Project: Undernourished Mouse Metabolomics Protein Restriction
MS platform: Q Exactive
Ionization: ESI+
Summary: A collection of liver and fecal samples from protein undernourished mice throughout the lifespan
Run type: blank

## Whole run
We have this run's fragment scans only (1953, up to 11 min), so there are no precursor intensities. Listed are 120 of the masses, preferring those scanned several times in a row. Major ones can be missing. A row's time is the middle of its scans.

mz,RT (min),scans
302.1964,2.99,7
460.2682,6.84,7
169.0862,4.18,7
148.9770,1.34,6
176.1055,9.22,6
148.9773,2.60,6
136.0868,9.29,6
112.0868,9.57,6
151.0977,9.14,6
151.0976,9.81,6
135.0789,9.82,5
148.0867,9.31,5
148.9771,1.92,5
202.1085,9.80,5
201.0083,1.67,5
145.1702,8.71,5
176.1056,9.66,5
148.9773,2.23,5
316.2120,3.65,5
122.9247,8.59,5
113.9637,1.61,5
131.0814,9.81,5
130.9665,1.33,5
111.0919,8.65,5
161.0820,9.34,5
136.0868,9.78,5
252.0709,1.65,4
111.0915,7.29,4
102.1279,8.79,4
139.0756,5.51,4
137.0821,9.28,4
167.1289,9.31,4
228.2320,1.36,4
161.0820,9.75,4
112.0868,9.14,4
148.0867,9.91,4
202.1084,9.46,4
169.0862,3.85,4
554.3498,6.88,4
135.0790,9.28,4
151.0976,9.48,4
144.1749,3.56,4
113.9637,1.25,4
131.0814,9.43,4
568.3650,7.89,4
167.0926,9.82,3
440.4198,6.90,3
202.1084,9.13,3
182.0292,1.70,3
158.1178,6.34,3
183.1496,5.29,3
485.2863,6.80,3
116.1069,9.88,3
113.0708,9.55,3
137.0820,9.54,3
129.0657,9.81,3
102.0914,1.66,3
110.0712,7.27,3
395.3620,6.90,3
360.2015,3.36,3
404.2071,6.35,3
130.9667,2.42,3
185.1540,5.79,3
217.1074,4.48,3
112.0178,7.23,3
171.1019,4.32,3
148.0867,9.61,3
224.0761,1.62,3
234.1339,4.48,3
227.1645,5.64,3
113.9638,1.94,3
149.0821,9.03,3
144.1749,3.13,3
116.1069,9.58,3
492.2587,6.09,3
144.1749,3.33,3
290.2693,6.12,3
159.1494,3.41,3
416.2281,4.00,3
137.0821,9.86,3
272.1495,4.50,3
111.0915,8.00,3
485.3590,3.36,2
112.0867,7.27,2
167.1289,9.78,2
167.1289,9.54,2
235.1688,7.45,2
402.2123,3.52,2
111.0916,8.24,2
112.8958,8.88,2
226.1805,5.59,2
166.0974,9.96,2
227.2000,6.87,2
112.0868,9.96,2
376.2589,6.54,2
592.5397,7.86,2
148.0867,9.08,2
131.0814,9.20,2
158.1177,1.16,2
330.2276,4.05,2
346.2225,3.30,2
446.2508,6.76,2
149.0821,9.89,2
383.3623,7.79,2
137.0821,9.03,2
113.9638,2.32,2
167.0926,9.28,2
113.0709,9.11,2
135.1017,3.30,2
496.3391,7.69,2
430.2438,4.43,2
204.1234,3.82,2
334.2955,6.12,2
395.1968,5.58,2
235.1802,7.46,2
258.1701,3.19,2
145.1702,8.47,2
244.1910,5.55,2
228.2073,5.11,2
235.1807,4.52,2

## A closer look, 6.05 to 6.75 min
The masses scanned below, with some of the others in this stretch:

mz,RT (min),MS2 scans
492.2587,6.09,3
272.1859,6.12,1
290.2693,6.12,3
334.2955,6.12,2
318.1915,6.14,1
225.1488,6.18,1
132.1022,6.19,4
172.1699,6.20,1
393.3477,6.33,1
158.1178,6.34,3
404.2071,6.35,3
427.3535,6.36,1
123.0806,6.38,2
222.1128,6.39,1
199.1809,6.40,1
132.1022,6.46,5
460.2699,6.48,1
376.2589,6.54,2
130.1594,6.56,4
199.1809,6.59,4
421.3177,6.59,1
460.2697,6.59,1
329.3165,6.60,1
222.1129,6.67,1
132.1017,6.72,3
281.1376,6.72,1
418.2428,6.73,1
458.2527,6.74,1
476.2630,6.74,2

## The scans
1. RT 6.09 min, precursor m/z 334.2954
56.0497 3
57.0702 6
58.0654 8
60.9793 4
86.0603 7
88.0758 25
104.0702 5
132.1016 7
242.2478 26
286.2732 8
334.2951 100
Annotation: Composition C18H40NO4+; not identified further.
Annotated peaks: 56.0497 C3H6N+; 57.0702 C4H9+; 58.0654 C3H8N+; 86.0603 C4H8NO+; 88.0758 C4H10NO+; 104.0702 C4H10NO2+; 132.1016 C6H14NO2+; 242.2478 C15H32NO+ (loss of C3H8O3); 286.2732 C17H36NO2+ (loss of CH4O2); 334.2951 precursor

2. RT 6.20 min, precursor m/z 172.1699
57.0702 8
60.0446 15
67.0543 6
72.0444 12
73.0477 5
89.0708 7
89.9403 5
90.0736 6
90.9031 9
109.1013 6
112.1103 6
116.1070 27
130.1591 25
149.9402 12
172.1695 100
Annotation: Ion C10H22NO+, likely [M+H]+ of C10H21NO; structure open. Class: Carboxylic acids and derivatives.
Candidates for C10H21NO [M+H]+, with the chance of each: N,N-Dibutylacetamide, CCCCN(CCCC)C(C)=O, p=50%; something else, p=50%
Annotated peaks: 57.0702 C4H9+; 60.0446 C2H6NO+; 67.0543 C5H7+; 72.0444 C3H6NO+; 109.1013 C8H13+; 116.1070 C6H14NO+ (loss of C4H8); 130.1591 C8H20N+ (loss of C2H2O); 172.1695 precursor

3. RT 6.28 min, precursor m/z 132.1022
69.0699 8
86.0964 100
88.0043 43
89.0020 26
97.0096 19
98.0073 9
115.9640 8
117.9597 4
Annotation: Ion C6H14NO2+, likely [M+H]+ of C6H13NO2; structure open. Class: Carboxylic acids and derivatives.
Candidates for C6H13NO2 [M+H]+, with the chance of each: Leucine, CC(C)CC(N)C(=O)O, p=13%; Isoleucine, CCC(C)C(N)C(=O)O, p=6%; Norleucine, CCCCC(N)C(=O)O, p=4%; something else, p=77%
Annotated peaks: 69.0699 C5H9+ (loss of CH5NO2); 86.0964 C5H12N+ (loss of CH2O2)

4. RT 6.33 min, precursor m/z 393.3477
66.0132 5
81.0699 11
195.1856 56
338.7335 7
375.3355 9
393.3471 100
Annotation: Ion C24H45N2O2+, likely [M+H]+ of C24H44N2O2; structure open.
Candidates for C24H44N2O2 [M+H]+, with the chance of each: OC1CCCCC1N1CCC(CCC2CCN(C3CCCCC3O)CC2)CC1, p=44%; something else, p=56%
Annotated peaks: 81.0699 C6H9+; 195.1856 C12H23N2+; 375.3355 C24H43N2O+ (loss of H2O); 393.3471 precursor

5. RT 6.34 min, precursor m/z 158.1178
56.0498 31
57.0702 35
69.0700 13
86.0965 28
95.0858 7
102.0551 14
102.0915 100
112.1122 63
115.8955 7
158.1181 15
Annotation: Ion C8H16NO2+, likely [M+H]+ of C8H15NO2; structure open.
Annotated peaks: 56.0498 C3H6N+; 57.0702 C4H9+; 69.0700 C5H9+ (loss of C3H7NO2); 86.0965 C5H12N+ (loss of C3H4O2); 95.0858 C7H11+ (loss of CH5NO2); 102.0551 C4H8NO2+ (loss of C4H8); 102.0915 C5H12NO+ (loss of C3H4O); 112.1122 C7H14N+ (loss of CH2O2); 158.1181 precursor

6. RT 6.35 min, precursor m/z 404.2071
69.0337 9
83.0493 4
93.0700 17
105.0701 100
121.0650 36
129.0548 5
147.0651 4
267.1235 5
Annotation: Ion C22H30NO6+, likely [M+NH4]+ of C22H26O6; structure open.
Candidates for C22H26O6 [M+NH4]+, with the chance of each: Cc1ccc(C2OC3COC(c4ccc(C)cc4)OC3C(C(O)CO)O2)cc1, p=47%; Cc1ccc(C2OCC(C(O)C(O)C3COC(c4ccc(C)cc4)O3)O2)cc1, p=9%; Cc1ccccc1C1OC2COC(c3ccccc3C)OC2C(C(O)CO)O1, p=4%; Cc1ccc(C2OCC(C3OC(c4ccc(C)cc4)OC3C(O)CO)O2)cc1, p=3%; something else, p=37%
Annotated peaks: 69.0337 C4H5O+; 83.0493 C5H7O+; 93.0700 C7H9+; 105.0701 C8H9+; 121.0650 C8H9O+; 129.0548 C6H9O3+; 147.0651 C6H11O4+

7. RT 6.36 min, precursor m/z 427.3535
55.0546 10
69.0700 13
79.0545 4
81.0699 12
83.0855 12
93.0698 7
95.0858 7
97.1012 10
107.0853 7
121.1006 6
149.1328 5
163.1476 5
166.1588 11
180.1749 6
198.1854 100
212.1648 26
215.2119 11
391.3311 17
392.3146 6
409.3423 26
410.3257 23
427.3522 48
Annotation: Ion C24H47N2O4+, likely [M+H]+ of C24H46N2O4; structure open. Class: Fatty Acyls.
Candidates for C24H46N2O4 [M+H]+, with the chance of each: NC(=O)CCCCCCCCCCCNC(=O)CCCCCCCCCCC(=O)O (in silico), p=21%; something else, p=79%
Annotated peaks: 55.0546 C4H7+; 69.0700 C5H9+; 79.0545 C6H7+; 81.0699 C6H9+; 83.0855 C6H11+; 93.0698 C7H9+; 95.0858 C7H11+; 97.1012 C7H13+; 107.0853 C8H11+; 121.1006 C9H13+; 149.1328 C11H17+; 163.1476 C12H19+; 166.1588 C11H20N+; 180.1749 C12H22N+; 198.1854 C12H24NO+; 212.1648 C12H22NO2+; 215.2119 C12H27N2O+; 391.3311 C24H43N2O2+ (loss of 2 H2O); 392.3146 C24H42NO3+ (loss of H2O + NH3); 409.3423 C24H45N2O3+ (loss of H2O); 410.3257 C24H44NO4+ (loss of NH3); 427.3522 precursor

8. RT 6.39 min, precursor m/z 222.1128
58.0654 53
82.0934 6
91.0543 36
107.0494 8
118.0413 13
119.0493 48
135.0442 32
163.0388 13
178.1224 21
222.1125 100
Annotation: Composition C12H16NO3+; not identified further.
Annotated peaks: 58.0654 C3H8N+; 91.0543 C7H7+; 107.0494 C7H7O+; 118.0413 C8H6O+•; 119.0493 C8H7O+; 135.0442 C8H7O2+ (loss of C4H9NO); 163.0388 C9H7O3+ (loss of C3H9N); 178.1224 C11H16NO+ (loss of CO2); 222.1125 precursor

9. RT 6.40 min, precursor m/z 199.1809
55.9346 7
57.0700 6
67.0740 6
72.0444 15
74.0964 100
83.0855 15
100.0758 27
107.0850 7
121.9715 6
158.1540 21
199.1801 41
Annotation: Ion C11H23N2O+, likely [M+H]+ of C11H22N2O; structure open.
Candidates for C11H22N2O [M+H]+, with the chance of each: 3-cyclohexyl-1,1-diethylurea, CCN(CC)C(=O)NC1CCCCC1, p=30%; something else, p=70%
Annotated peaks: 57.0700 C4H9+; 72.0444 C3H6NO+; 74.0964 C4H12N+; 83.0855 C6H11+; 100.0758 C5H10NO+ (loss of C6H13N); 107.0850 C8H11+; 158.1540 C9H20NO+ (loss of C2H3N); 199.1801 precursor

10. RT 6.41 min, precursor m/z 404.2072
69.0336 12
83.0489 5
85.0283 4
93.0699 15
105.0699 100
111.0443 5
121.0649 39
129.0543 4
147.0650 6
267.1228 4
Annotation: Ion C22H30NO6+, likely [M+NH4]+ of C22H26O6; structure open.
Candidates for C22H26O6 [M+NH4]+, with the chance of each: Cc1ccc(C2OC3COC(c4ccc(C)cc4)OC3C(C(O)CO)O2)cc1, p=47%; Cc1ccc(C2OCC(C(O)C(O)C3COC(c4ccc(C)cc4)O3)O2)cc1, p=9%; Cc1ccccc1C1OC2COC(c3ccccc3C)OC2C(C(O)CO)O1, p=4%; Cc1ccc(C2OCC(C3OC(c4ccc(C)cc4)OC3C(O)CO)O2)cc1, p=3%; something else, p=37%
Annotated peaks: 69.0336 C4H5O+; 83.0489 C5H7O+; 85.0283 C4H5O2+; 93.0699 C7H9+; 105.0699 C8H9+; 111.0443 C6H7O2+; 121.0649 C8H9O+; 129.0543 C6H9O3+; 147.0650 C6H11O4+; 267.1228 C14H19O5+

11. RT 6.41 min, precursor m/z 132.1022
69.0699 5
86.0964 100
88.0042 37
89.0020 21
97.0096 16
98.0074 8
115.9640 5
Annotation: Ion C6H14NO2+, likely [M+H]+ of C6H13NO2; structure open.
Candidates for C6H13NO2 [M+H]+, with the chance of each: Leucine, CC(C)CC(N)C(=O)O, p=13%; Isoleucine, CCC(C)C(N)C(=O)O, p=6%; Norleucine, CCCCC(N)C(=O)O, p=4%; something else, p=77%
Annotated peaks: 69.0699 C5H9+ (loss of CH5NO2); 86.0964 C5H12N+ (loss of CH2O2)

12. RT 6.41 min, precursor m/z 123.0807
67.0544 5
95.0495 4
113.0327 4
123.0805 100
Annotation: Composition C8H11O+; not identified further.
Candidates for C8H10O [M+H]+, with the chance of each: 3-but-2-en-2-ylfuran, CC=C(C)c1ccoc1, p=28%; 3-propa-1,2-dienoxycyclopentene, C=C=COC1C=CCC1, p=4%; 1-prop-2-ynoxypenta-1,3-diene, C#CCOC=CC=CC, p=4%; something else, p=64%
Annotated peaks: 67.0544 C5H7+ (loss of C3H4O); 95.0495 C6H7O+ (loss of C2H4); 123.0805 precursor

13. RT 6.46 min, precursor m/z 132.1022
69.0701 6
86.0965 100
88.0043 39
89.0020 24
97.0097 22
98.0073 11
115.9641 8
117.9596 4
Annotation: Ion C6H14NO2+, likely [M+H]+ of C6H13NO2; structure open. Class: Carboxylic acids and derivatives.
Candidates for C6H13NO2 [M+H]+, with the chance of each: Leucine, CC(C)CC(N)C(=O)O, p=13%; Isoleucine, CCC(C)C(N)C(=O)O, p=6%; Norleucine, CCCCC(N)C(=O)O, p=4%; something else, p=77%
Annotated peaks: 69.0701 C5H9+ (loss of CH5NO2); 86.0965 C5H12N+ (loss of CH2O2)

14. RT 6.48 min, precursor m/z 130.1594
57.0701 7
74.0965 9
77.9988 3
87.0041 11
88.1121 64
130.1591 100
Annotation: Composition C8H20N+; not identified further. Class: Organonitrogen compounds.
Annotated peaks: 57.0701 C4H9+ (loss of C4H11N); 74.0965 C4H12N+ (loss of C4H8); 88.1121 C5H14N+ (loss of C3H6); 130.1591 precursor

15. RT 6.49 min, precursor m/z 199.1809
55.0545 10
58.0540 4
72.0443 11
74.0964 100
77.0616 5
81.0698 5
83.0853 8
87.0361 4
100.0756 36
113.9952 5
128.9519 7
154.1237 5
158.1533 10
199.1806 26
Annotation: Ion C11H23N2O+, likely [M+H]+ of C11H22N2O; structure open. Class: Organic carbonic acids and derivatives.
Candidates for C11H22N2O [M+H]+, with the chance of each: 3-cyclohexyl-1,1-diethylurea, CCN(CC)C(=O)NC1CCCCC1, p=20%; something else, p=80%
Annotated peaks: 55.0545 C4H7+; 72.0443 C3H6NO+; 74.0964 C4H12N+; 81.0698 C6H9+; 83.0853 C6H11+; 100.0756 C5H10NO+ (loss of C6H13N); 158.1533 C9H20NO+ (loss of C2H3N); 199.1806 precursor

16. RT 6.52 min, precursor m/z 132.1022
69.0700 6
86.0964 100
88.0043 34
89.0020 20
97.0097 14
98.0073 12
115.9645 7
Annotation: Ion C6H14NO2+, likely [M+H]+ of C6H13NO2; structure open. Class: Carboxylic acids and derivatives.
Candidates for C6H13NO2 [M+H]+, with the chance of each: Leucine, CC(C)CC(N)C(=O)O, p=13%; Isoleucine, CCC(C)C(N)C(=O)O, p=6%; Norleucine, CCCCC(N)C(=O)O, p=4%; something else, p=77%
Annotated peaks: 69.0700 C5H9+ (loss of CH5NO2); 86.0964 C5H12N+ (loss of CH2O2)

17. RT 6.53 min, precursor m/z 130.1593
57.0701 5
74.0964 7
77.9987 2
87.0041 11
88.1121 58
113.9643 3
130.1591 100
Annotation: Composition C8H20N+; not identified further. Class: Organonitrogen compounds. Possibly formed in the source.
Annotated peaks: 57.0701 C4H9+ (loss of C4H11N); 74.0964 C4H12N+ (loss of C4H8); 88.1121 C5H14N+ (loss of C3H6); 130.1591 precursor

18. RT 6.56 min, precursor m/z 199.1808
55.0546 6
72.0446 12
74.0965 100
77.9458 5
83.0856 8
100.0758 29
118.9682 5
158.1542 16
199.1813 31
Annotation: Ion C11H23N2O+, likely [M+H]+ of C11H22N2O; structure open.
Candidates for C11H22N2O [M+H]+, with the chance of each: 3-cyclohexyl-1,1-diethylurea, CCN(CC)C(=O)NC1CCCCC1, p=20%; something else, p=80%
Annotated peaks: 55.0546 C4H7+; 72.0446 C3H6NO+; 74.0965 C4H12N+; 83.0856 C6H11+; 100.0758 C5H10NO+ (loss of C6H13N); 158.1542 C9H20NO+ (loss of C2H3N); 199.1813 precursor

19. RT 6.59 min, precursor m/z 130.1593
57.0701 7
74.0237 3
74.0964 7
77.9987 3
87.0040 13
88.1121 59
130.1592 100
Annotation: Composition C8H20N+; not identified further. Class: Organonitrogen compounds. Possibly formed in the source.
Annotated peaks: 57.0701 C4H9+ (loss of C4H11N); 74.0964 C4H12N+ (loss of C4H8); 88.1121 C5H14N+ (loss of C3H6); 130.1592 precursor

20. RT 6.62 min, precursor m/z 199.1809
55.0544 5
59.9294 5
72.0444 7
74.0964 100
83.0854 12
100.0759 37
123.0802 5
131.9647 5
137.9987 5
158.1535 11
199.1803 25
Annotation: Ion C11H23N2O+, likely [M+H]+ of C11H22N2O; structure open. Class: Organic carbonic acids and derivatives.
Candidates for C11H22N2O [M+H]+, with the chance of each: 3-cyclohexyl-1,1-diethylurea, CCN(CC)C(=O)NC1CCCCC1, p=20%; something else, p=80%
Annotated peaks: 55.0544 C4H7+; 72.0444 C3H6NO+; 74.0964 C4H12N+; 83.0854 C6H11+; 100.0759 C5H10NO+ (loss of C6H13N); 158.1535 C9H20NO+ (loss of C2H3N); 199.1803 precursor

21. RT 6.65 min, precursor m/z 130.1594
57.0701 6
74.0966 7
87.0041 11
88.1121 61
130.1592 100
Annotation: Composition C8H20N+; not identified further. Class: Organonitrogen compounds. Possibly formed in the source.
Annotated peaks: 57.0701 C4H9+ (loss of C4H11N); 74.0966 C4H12N+ (loss of C4H8); 88.1121 C5H14N+ (loss of C3H6); 130.1592 precursor

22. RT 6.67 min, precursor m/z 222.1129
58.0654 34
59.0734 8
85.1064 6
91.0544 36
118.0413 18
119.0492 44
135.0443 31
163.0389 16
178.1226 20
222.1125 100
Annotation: Composition C12H16NO3+; not identified further.
Annotated peaks: 58.0654 C3H8N+; 91.0544 C7H7+; 118.0413 C8H6O+•; 119.0492 C8H7O+; 135.0443 C8H7O2+ (loss of C4H9NO); 163.0389 C9H7O3+ (loss of C3H9N); 178.1226 C11H16NO+ (loss of CO2); 222.1125 precursor

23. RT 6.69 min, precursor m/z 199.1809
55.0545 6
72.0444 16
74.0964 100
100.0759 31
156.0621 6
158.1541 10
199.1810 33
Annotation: Ion C11H23N2O+, likely [M+H]+ of C11H22N2O; structure open. Class: Organic carbonic acids and derivatives.
Candidates for C11H22N2O [M+H]+, with the chance of each: 3-cyclohexyl-1,1-diethylurea, CCN(CC)C(=O)NC1CCCCC1, p=20%; something else, p=80%
Annotated peaks: 55.0545 C4H7+; 72.0444 C3H6NO+; 74.0964 C4H12N+; 100.0759 C5H10NO+ (loss of C6H13N); 158.1541 C9H20NO+ (loss of C2H3N); 199.1810 precursor

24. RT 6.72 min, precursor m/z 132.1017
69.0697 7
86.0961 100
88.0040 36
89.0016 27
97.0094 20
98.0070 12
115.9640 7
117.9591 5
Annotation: Ion C6H14NO2+, likely [M+H]+ of C6H13NO2; structure open. Class: Carboxylic acids and derivatives.
Candidates for C6H13NO2 [M+H]+, with the chance of each: Leucine, CC(C)CC(N)C(=O)O, p=13%; Isoleucine, CCC(C)C(N)C(=O)O, p=6%; Norleucine, CCCCC(N)C(=O)O, p=4%; something else, p=77%
Annotated peaks: 69.0697 C5H9+ (loss of CH5NO2); 86.0961 C5H12N+ (loss of CH2O2)

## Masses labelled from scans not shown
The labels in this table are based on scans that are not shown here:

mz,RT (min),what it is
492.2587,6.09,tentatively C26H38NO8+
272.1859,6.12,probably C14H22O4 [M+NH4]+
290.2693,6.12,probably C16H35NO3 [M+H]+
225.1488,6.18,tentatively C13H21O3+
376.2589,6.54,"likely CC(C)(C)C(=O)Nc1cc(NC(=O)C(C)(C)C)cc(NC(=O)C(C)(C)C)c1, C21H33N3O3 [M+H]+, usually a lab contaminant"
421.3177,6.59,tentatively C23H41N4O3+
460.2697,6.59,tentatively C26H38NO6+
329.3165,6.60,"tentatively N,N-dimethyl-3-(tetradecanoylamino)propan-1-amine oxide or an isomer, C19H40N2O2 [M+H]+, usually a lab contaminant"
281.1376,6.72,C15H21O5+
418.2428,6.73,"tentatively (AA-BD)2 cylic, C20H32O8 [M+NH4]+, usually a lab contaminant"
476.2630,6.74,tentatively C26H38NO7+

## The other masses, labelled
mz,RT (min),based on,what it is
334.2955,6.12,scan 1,C18H40NO4+
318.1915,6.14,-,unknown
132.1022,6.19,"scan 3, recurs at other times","probably C6H13NO2 [M+H]+ (perhaps background, or a peak's tail)"
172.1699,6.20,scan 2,probably C10H21NO [M+H]+
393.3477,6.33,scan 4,probably C24H44N2O2 [M+H]+
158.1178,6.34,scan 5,probably C8H15NO2 [M+H]+
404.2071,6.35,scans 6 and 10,probably C22H26O6 [M+NH4]+
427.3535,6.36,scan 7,probably C24H46N2O4 [M+H]+
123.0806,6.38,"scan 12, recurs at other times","C8H11O+ (perhaps background, or a peak's tail)"
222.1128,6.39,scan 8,C12H16NO3+
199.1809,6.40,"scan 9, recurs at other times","probably C11H22N2O [M+H]+ (perhaps background, or a peak's tail)"
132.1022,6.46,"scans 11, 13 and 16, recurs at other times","probably C6H13NO2 [M+H]+ (perhaps background, or a peak's tail)"
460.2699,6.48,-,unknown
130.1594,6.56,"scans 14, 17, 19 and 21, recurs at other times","C8H20N+ (perhaps background, or a peak's tail)"
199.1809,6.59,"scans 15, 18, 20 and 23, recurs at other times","probably C11H22N2O [M+H]+ (perhaps background, or a peak's tail)"
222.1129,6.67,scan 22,C12H16NO3+
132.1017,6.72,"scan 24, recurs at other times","probably C6H13NO2 [M+H]+ (perhaps background, or a peak's tail)"
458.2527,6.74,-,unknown